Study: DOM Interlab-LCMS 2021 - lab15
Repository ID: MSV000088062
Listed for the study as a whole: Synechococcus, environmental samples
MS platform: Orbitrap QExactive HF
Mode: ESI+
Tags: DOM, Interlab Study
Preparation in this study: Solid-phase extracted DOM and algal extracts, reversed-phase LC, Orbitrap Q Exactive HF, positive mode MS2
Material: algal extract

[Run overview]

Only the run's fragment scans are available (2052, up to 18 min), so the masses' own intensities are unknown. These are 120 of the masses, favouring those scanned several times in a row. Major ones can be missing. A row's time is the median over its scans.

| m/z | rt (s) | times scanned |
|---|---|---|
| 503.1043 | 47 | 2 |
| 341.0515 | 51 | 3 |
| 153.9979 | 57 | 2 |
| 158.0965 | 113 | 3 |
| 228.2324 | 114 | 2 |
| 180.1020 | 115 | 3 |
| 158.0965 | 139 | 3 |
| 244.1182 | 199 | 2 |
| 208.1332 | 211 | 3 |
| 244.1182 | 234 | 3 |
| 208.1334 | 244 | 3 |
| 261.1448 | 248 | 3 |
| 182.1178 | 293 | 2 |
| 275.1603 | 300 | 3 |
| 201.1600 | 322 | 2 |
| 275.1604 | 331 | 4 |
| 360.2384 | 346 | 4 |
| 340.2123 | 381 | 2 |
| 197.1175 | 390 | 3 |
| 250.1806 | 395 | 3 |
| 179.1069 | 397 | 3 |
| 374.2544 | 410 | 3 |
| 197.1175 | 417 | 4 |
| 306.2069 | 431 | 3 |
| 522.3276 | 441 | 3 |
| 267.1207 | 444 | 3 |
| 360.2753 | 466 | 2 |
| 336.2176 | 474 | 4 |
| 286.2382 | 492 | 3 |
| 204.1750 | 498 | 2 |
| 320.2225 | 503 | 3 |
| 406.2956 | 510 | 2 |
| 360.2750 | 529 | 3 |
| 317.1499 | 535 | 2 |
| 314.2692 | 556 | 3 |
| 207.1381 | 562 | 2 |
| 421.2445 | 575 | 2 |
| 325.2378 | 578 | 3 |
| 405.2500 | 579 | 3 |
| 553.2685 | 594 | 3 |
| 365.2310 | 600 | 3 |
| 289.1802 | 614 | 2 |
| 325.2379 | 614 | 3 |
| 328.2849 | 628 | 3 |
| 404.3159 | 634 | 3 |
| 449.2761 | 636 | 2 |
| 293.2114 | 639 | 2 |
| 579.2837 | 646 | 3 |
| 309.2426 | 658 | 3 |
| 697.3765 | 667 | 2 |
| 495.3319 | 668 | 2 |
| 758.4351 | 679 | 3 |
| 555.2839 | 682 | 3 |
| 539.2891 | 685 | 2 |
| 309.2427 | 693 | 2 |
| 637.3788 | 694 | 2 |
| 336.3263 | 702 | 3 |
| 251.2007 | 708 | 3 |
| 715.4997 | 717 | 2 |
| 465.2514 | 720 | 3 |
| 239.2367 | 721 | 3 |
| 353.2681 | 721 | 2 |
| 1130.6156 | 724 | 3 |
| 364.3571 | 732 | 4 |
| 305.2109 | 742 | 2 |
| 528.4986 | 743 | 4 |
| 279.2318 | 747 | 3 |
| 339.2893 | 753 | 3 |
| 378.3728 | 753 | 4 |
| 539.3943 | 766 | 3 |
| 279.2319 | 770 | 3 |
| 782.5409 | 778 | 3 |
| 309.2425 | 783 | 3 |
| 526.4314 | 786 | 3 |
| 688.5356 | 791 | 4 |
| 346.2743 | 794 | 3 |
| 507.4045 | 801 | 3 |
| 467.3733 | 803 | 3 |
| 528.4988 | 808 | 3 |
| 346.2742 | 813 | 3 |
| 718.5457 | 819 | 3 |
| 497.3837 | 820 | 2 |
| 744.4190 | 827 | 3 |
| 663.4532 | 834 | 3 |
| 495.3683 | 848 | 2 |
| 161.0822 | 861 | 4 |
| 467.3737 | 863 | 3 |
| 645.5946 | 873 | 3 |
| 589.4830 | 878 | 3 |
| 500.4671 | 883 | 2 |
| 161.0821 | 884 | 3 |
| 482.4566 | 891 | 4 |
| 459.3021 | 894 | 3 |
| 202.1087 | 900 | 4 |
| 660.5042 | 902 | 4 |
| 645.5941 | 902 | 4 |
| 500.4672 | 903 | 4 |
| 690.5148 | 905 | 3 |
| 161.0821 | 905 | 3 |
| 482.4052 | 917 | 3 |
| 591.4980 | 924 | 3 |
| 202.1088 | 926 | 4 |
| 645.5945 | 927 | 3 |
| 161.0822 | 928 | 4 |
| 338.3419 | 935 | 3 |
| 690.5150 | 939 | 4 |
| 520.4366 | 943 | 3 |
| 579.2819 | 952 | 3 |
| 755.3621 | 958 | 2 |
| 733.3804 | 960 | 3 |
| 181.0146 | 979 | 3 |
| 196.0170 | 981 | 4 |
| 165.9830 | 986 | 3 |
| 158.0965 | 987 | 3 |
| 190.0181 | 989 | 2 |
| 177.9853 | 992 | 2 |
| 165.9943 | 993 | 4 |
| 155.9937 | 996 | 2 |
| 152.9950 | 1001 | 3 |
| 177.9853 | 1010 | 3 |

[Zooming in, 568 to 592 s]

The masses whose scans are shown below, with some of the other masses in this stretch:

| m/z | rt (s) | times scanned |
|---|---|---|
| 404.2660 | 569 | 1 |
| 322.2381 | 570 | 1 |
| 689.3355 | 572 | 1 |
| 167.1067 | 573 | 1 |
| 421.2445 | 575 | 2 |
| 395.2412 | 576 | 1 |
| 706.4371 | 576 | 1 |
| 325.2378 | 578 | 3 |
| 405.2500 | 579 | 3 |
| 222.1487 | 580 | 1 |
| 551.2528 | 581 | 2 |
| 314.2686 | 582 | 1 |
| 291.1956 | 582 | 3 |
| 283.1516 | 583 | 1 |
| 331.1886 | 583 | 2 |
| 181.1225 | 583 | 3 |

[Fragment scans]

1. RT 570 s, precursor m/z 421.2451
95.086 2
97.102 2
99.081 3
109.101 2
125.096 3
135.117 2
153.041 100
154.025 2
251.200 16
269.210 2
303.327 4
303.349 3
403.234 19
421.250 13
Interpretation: Likely formula C21H32N4O5 ([M+H]+, ion C21H33N4O5+). Estimated probability 0.85.
Peaks: 153.041 C5H5N4O2+; 251.200 C16H27O2+; 403.234 C21H31N4O4+ (loss of H2O); 421.250 C21H33N4O5+ precursor

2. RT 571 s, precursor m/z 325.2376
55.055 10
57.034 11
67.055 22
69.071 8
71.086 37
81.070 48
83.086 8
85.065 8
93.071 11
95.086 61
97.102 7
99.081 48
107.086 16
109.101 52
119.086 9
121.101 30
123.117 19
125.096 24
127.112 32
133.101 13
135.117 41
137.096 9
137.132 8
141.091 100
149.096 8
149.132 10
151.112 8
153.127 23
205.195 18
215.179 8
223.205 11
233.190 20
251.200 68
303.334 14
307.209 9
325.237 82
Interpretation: A weak lead: MG 16:2;O, C19H34O5, [M+H-H2O]+. Estimated probability 0.50.
Peaks: 55.055 C4H7+; 57.034 C3H5O+; 67.055 C5H7+; 69.071 C5H9+; 71.086 C5H11+; 81.070 C6H9+; 83.086 C6H11+; 85.065 C5H9O+; 93.071 C7H9+; 95.086 C7H11+; 97.102 C7H13+; 99.081 C6H11O+; 107.086 C8H11+; 109.101 C8H13+; 119.086 C9H11+; 121.101 C9H13+; 123.117 C9H15+; 125.096 C8H13O+; 127.112 C8H15O+; 133.101 C10H13+; 135.117 C10H15+; 137.096 C9H13O+; 137.132 C10H17+; 141.091 C8H13O2+; 149.096 C10H13O+; 149.132 C11H17+; 151.112 C10H15O+; 153.127 C10H17O+; 205.195 C15H25+; 223.205 C15H27O+; 233.190 C16H25O+ (loss of C3H8O3); 325.237 C19H33O4+ precursor

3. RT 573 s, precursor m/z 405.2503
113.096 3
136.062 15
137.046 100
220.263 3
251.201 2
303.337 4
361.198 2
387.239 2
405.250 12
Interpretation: Likely formula C21H32N4O4 ([M+H]+, ion C21H33N4O4+). Estimated probability 0.77.
Possible structures for C21H32N4O4 [M+H]+ (probability): 0.07 O=C(O)CCCCCCCCCCCCCCC(=O)n1cnc2c(=O)[nH]cnc21 (in silico); 0.03 CCCCCCC(C(=O)CCCCCCCC(=O)O)n1cnc2c(=O)[nH]cnc21 (in silico); 0.90 other
Peaks: 136.062 C4H10NO4+; 137.046 C5H5N4O+; 405.250 C21H33N4O4+ precursor

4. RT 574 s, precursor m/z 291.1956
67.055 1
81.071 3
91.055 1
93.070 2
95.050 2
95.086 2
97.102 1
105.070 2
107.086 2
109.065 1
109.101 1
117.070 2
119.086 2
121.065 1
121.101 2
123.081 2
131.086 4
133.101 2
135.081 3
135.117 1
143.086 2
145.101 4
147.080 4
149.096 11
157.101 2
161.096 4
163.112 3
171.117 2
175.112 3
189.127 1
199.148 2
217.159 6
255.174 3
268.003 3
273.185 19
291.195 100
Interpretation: Composition C18H27O3+; not identified further. Estimated probability 1.00.
Peaks: 67.055 C5H7+; 81.071 C6H9+; 91.055 C7H7+; 93.070 C7H9+; 95.050 C6H7O+; 95.086 C7H11+; 97.102 C7H13+; 105.070 C8H9+; 107.086 C8H11+; 109.065 C7H9O+; 109.101 C8H13+; 117.070 C9H9+; 119.086 C9H11+; 121.065 C8H9O+; 121.101 C9H13+; 123.081 C8H11O+; 131.086 C10H11+; 133.101 C10H13+; 135.081 C9H11O+; 135.117 C10H15+; 143.086 C11H11+; 145.101 C11H13+; 147.080 C10H11O+; 149.096 C10H13O+; 161.096 C11H13O+; 163.112 C11H15O+; 171.117 C13H15+; 175.112 C12H15O+; 189.127 C13H17O+; 199.148 C15H19+ (loss of C3H8O3); 217.159 C15H21O+ (loss of C3H6O2); 273.185 C18H25O2+ (loss of H2O); 291.195 C18H27O3+ precursor

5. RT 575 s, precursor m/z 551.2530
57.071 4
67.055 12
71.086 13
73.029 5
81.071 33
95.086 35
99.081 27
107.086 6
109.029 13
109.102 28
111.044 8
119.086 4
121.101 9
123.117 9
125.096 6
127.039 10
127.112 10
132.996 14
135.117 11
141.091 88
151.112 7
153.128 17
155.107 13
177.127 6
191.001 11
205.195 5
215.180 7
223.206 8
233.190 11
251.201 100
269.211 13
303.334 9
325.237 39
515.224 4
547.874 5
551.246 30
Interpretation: Small ions: 155.107 C9H15O2+, 153.128 C10H17O+, 141.091 C8H13O2+, 135.117 C10H15+, 127.112 C8H15O+, 127.039 C6H7O3+, 125.096 C8H13O+, 123.117 C9H15+, 121.101 C9H13+, 111.044 C6H7O2+, 109.102 C8H13+, 109.029 C6H5O2+, 107.086 C8H11+, 99.081 C6H11O+, 95.086 C7H11+, 81.071 C6H9+, 73.029 C3H5O2+, 71.086 C5H11+, 67.055 C5H7+. Formula candidates: C26H39N4O7S+, score 0.08. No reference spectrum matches.

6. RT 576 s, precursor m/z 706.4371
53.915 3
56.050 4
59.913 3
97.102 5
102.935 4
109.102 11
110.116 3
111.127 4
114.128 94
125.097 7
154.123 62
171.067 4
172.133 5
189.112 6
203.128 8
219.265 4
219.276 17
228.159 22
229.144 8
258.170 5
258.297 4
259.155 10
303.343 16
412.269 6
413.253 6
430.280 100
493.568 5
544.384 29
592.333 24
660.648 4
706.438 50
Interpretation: Small ions: 125.097 C8H13O+, 114.128 C7H16N+, 109.102 C8H13+, 97.102 C7H13+. No formula scored well. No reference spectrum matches.

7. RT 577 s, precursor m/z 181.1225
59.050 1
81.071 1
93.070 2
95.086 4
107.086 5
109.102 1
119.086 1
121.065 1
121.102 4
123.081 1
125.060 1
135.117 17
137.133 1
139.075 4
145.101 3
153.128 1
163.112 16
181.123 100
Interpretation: [M+H]+ of Dihydroactinidiolide (C11H16O2); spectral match. CC1(C)CCCC2(C)OC(=O)C=C12. Class: Organoheterocyclic compounds > Benzofurans.
Peaks: 59.050 C3H7O+; 81.071 C6H9+; 93.070 C7H9+ (loss of C4H8O2); 95.086 C7H11+ (loss of C4H6O2); 107.086 C8H11+ (loss of C3H6O2); 109.102 C8H13+ (loss of C3H4O2); 119.086 C9H11+ (loss of C2H6O2); 121.102 C9H13+ (loss of C2H4O2); 123.081 C8H11O+ (loss of C3H6O); 125.060 C7H9O2+ (loss of C4H8); 135.117 C10H15+ (loss of CH2O2); 137.133 C10H17+ (loss of CO2); 139.075 C8H11O2+ (loss of C3H6); 145.101 C11H13+ (loss of 2 H2O); 153.128 C10H17O+ (loss of CO); 163.112 C11H15O+ (loss of H2O); 181.123 C11H17O2+ precursor

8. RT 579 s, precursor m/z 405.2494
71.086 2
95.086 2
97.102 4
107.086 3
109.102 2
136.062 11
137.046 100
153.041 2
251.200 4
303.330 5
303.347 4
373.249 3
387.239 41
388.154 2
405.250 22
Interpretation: Likely formula C21H32N4O4 ([M+H]+, ion C21H33N4O4+). Estimated probability 0.78.
Possible structures for C21H32N4O4 [M+H]+ (probability): 0.07 O=C(O)CCCCCCCCCCCCCCC(=O)n1cnc2c(=O)[nH]cnc21 (in silico); 0.03 CCCCCCC(C(=O)CCCCCCCC(=O)O)n1cnc2c(=O)[nH]cnc21 (in silico); 0.90 other
Peaks: 137.046 C5H5N4O+; 387.239 C21H31N4O3+ (loss of H2O); 405.250 C21H33N4O4+ precursor

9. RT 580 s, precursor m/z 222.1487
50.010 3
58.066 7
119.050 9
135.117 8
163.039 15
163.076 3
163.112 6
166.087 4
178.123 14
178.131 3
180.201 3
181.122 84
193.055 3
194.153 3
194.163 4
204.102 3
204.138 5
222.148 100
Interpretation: Tentative composition C13H20NO2+. Estimated probability 0.85.
Peaks: 58.066 C3H8N+; 119.050 C8H7O+; 135.117 C10H15+ (loss of C3H5NO2); 163.112 C11H15O+ (loss of C2H5NO); 166.087 C9H12NO2+ (loss of C4H8); 178.123 C11H16NO+ (loss of C2H4O); 181.122 C11H17O2+ (loss of C2H3N); 204.138 C13H18NO+ (loss of H2O); 222.148 C13H20NO2+ precursor

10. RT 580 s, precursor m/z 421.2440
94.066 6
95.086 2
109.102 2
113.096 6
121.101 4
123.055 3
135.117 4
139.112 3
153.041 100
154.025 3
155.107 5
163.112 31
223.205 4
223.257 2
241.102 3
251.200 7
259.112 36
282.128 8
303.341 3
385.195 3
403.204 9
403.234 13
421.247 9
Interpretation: Likely formula C21H32N4O5 ([M+H]+, ion C21H33N4O5+). A better scan would help confirm this. Estimated probability 0.78.
Peaks: 94.066 C6H8N+; 113.096 C7H13O+; 121.101 C9H13+; 135.117 C10H15+; 153.041 C5H5N4O2+; 155.107 C9H15O2+; 163.112 C11H15O+; 259.112 C19H15O+; 403.234 C21H31N4O4+ (loss of H2O); 421.247 C21H33N4O5+ precursor

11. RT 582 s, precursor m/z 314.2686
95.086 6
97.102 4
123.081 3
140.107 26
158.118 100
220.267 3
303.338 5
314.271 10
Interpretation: Composition C18H36NO3+; not identified further. Estimated probability 1.00.
Peaks: 95.086 C7H11+; 97.102 C7H13+; 140.107 C8H14NO+; 158.118 C8H16NO2+; 314.271 C18H36NO3+ precursor

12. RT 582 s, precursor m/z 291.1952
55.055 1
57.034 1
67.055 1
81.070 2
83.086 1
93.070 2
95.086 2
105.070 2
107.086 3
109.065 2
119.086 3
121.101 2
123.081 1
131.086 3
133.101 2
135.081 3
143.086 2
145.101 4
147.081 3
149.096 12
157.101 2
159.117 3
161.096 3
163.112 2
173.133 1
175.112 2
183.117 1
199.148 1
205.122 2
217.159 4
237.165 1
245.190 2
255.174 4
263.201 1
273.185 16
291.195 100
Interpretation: Composition C18H27O3+; not identified further. Estimated probability 1.00.
Peaks: 55.055 C4H7+; 57.034 C3H5O+; 67.055 C5H7+; 81.070 C6H9+; 83.086 C6H11+; 93.070 C7H9+; 95.086 C7H11+; 105.070 C8H9+; 107.086 C8H11+; 109.065 C7H9O+; 119.086 C9H11+; 121.101 C9H13+; 123.081 C8H11O+; 131.086 C10H11+; 133.101 C10H13+; 135.081 C9H11O+; 143.086 C11H11+; 145.101 C11H13+; 147.081 C10H11O+; 149.096 C10H13O+; 157.101 C12H13+; 159.117 C12H15+; 161.096 C11H13O+; 163.112 C11H15O+; 173.133 C13H17+; 175.112 C12H15O+; 199.148 C15H19+ (loss of C3H8O3); 205.122 C13H17O2+ (loss of C5H10O); 217.159 C15H21O+ (loss of C3H6O2); 237.165 C18H21+ (loss of 3 H2O); 245.190 C17H25O+ (loss of CH2O2); 255.174 C18H23O+ (loss of 2 H2O); 263.201 C17H27O2+ (loss of CO); 291.195 C18H27O3+ precursor

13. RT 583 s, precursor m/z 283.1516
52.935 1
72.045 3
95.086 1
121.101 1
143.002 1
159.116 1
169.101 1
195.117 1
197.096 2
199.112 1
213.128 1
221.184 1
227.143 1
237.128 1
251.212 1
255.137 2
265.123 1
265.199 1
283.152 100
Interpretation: Small ions: 169.101 C13H13+, 121.101 C9H13+, 95.086 C7H11+, 72.045 C3H6NO+. No formula scored well. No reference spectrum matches.

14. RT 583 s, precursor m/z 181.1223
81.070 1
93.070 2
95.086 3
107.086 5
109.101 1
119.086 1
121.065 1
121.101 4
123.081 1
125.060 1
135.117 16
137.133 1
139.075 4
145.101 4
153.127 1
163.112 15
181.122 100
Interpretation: [M+H]+ of Dihydroactinidiolide (C11H16O2); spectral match. CC1(C)CCCC2(C)OC(=O)C=C12. Compound class: Benzofurans.
Peaks: 81.070 C6H9+; 93.070 C7H9+ (loss of C4H8O2); 95.086 C7H11+ (loss of C4H6O2); 107.086 C8H11+ (loss of C3H6O2); 109.101 C8H13+ (loss of C3H4O2); 119.086 C9H11+ (loss of C2H6O2); 121.101 C9H13+ (loss of C2H4O2); 123.081 C8H11O+ (loss of C3H6O); 125.060 C7H9O2+ (loss of C4H8); 135.117 C10H15+ (loss of CH2O2); 137.133 C10H17+ (loss of CO2); 139.075 C8H11O2+ (loss of C3H6); 145.101 C11H13+ (loss of 2 H2O); 153.127 C10H17O+ (loss of CO); 163.112 C11H15O+ (loss of H2O); 181.122 C11H17O2+ precursor

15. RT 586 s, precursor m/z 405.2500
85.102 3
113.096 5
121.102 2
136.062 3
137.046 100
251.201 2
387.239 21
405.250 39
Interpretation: Likely formula C21H32N4O4 ([M+H]+, ion C21H33N4O4+). Estimated probability 0.80.
Possible structures for C21H32N4O4 [M+H]+ (probability): 0.07 O=C(O)CCCCCCCCCCCCCCC(=O)n1cnc2c(=O)[nH]cnc21 (in silico); 0.03 CCCCCCC(C(=O)CCCCCCCC(=O)O)n1cnc2c(=O)[nH]cnc21 (in silico); 0.90 other
Peaks: 113.096 C7H13O+; 137.046 C5H5N4O+; 387.239 C21H31N4O3+ (loss of H2O); 405.250 C21H33N4O4+ precursor

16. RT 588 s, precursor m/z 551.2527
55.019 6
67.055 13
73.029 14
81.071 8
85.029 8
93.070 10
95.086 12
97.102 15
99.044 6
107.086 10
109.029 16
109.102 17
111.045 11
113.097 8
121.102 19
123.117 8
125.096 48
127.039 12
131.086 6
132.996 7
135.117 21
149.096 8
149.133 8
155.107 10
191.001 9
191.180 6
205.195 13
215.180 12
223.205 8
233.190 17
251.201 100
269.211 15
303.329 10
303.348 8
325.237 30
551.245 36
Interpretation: Small ions: 149.133 C11H17+, 135.117 C10H15+, 131.086 C10H11+, 127.039 C6H7O3+, 125.096 C8H13O+, 123.117 C9H15+, 121.102 C9H13+, 113.097 C7H13O+, 111.045 C6H7O2+, 109.102 C8H13+, 109.029 C6H5O2+, 107.086 C8H11+, 99.044 C5H7O2+, 97.102 C7H13+, 95.086 C7H11+, 93.070 C7H9+, 85.029 C4H5O2+, 81.071 C6H9+, 73.029 C3H5O2+, 67.055 C5H7+. No formula scored well. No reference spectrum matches.

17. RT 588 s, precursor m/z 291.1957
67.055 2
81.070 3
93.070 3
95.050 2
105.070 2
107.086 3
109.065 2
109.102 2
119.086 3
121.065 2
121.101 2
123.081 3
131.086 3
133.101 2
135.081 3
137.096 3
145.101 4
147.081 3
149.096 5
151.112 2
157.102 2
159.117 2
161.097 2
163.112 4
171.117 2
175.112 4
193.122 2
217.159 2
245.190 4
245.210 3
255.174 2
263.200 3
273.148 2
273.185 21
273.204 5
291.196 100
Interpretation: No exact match. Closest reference: FA 18:2;O3 ([M+H-2H2O]+ 293.2111), shifted by -2.0157 (-H2). (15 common, 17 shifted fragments) That gives C18H27O3+. Treat the relationship as a lead only.
Peaks: 67.055 C5H7+; 81.070 C6H9+; 93.070 C7H9+; 95.050 C6H7O+; 105.070 C8H9+; 107.086 C8H11+; 109.065 C7H9O+; 109.102 C8H13+; 119.086 C9H11+; 121.065 C8H9O+; 121.101 C9H13+; 123.081 C8H11O+; 131.086 C10H11+; 133.101 C10H13+; 135.081 C9H11O+; 137.096 C9H13O+; 145.101 C11H13+; 147.081 C10H11O+; 149.096 C10H13O+; 151.112 C10H15O+; 157.102 C12H13+; 159.117 C12H15+; 161.097 C11H13O+; 163.112 C11H15O+; 171.117 C13H15+; 245.190 C17H25O+ (loss of CH2O2); 255.174 C18H23O+ (loss of 2 H2O); 273.185 C18H25O2+ (loss of H2O); 291.196 C18H27O3+ precursor

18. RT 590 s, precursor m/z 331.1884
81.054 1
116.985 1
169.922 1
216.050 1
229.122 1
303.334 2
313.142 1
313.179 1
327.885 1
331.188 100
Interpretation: Tentative composition C18H28NaO4+.

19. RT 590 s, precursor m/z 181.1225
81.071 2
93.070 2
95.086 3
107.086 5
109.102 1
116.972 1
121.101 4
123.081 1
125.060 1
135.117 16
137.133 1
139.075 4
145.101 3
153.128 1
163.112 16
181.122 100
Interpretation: [M+H]+ of Dihydroactinidiolide (C11H16O2); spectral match. C1CC(C)(C)C2=CC(=O)OC2(C)C1. (Benzofurans).
Peaks: 81.071 C6H9+; 93.070 C7H9+ (loss of C4H8O2); 95.086 C7H11+ (loss of C4H6O2); 107.086 C8H11+ (loss of C3H6O2); 109.102 C8H13+ (loss of C3H4O2); 121.101 C9H13+ (loss of C2H4O2); 123.081 C8H11O+ (loss of C3H6O); 125.060 C7H9O2+ (loss of C4H8); 135.117 C10H15+ (loss of CH2O2); 137.133 C10H17+ (loss of CO2); 139.075 C8H11O2+ (loss of C3H6); 145.101 C11H13+ (loss of 2 H2O); 153.128 C10H17O+ (loss of CO); 163.112 C11H15O+ (loss of H2O); 181.122 C11H17O2+ precursor

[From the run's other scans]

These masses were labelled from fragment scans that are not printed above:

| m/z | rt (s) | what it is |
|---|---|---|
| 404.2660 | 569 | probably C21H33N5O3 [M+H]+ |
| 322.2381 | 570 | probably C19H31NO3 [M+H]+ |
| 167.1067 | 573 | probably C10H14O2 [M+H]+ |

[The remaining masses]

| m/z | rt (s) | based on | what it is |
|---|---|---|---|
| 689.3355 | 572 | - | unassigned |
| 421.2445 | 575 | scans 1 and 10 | probably C21H32N4O5 [M+H]+ |
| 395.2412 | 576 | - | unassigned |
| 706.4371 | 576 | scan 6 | unassigned |
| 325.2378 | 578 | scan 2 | tentatively MG 16:2;O, C19H34O5 [M+H-H2O]+ |
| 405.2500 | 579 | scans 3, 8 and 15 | probably C21H32N4O4 [M+H]+ |
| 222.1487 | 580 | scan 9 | tentatively C13H20NO2+ |
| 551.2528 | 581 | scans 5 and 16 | unassigned |
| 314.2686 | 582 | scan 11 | C18H36NO3+ |
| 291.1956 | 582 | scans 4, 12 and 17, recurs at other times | C18H27O3+ (perhaps background, or a peak's tail) |
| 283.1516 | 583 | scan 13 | unassigned |
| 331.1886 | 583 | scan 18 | tentatively C18H28NaO4+ |
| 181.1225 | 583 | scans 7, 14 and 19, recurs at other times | putatively Dihydroactinidiolide, C11H16O2 [M+H]+ (perhaps background, or a peak's tail) |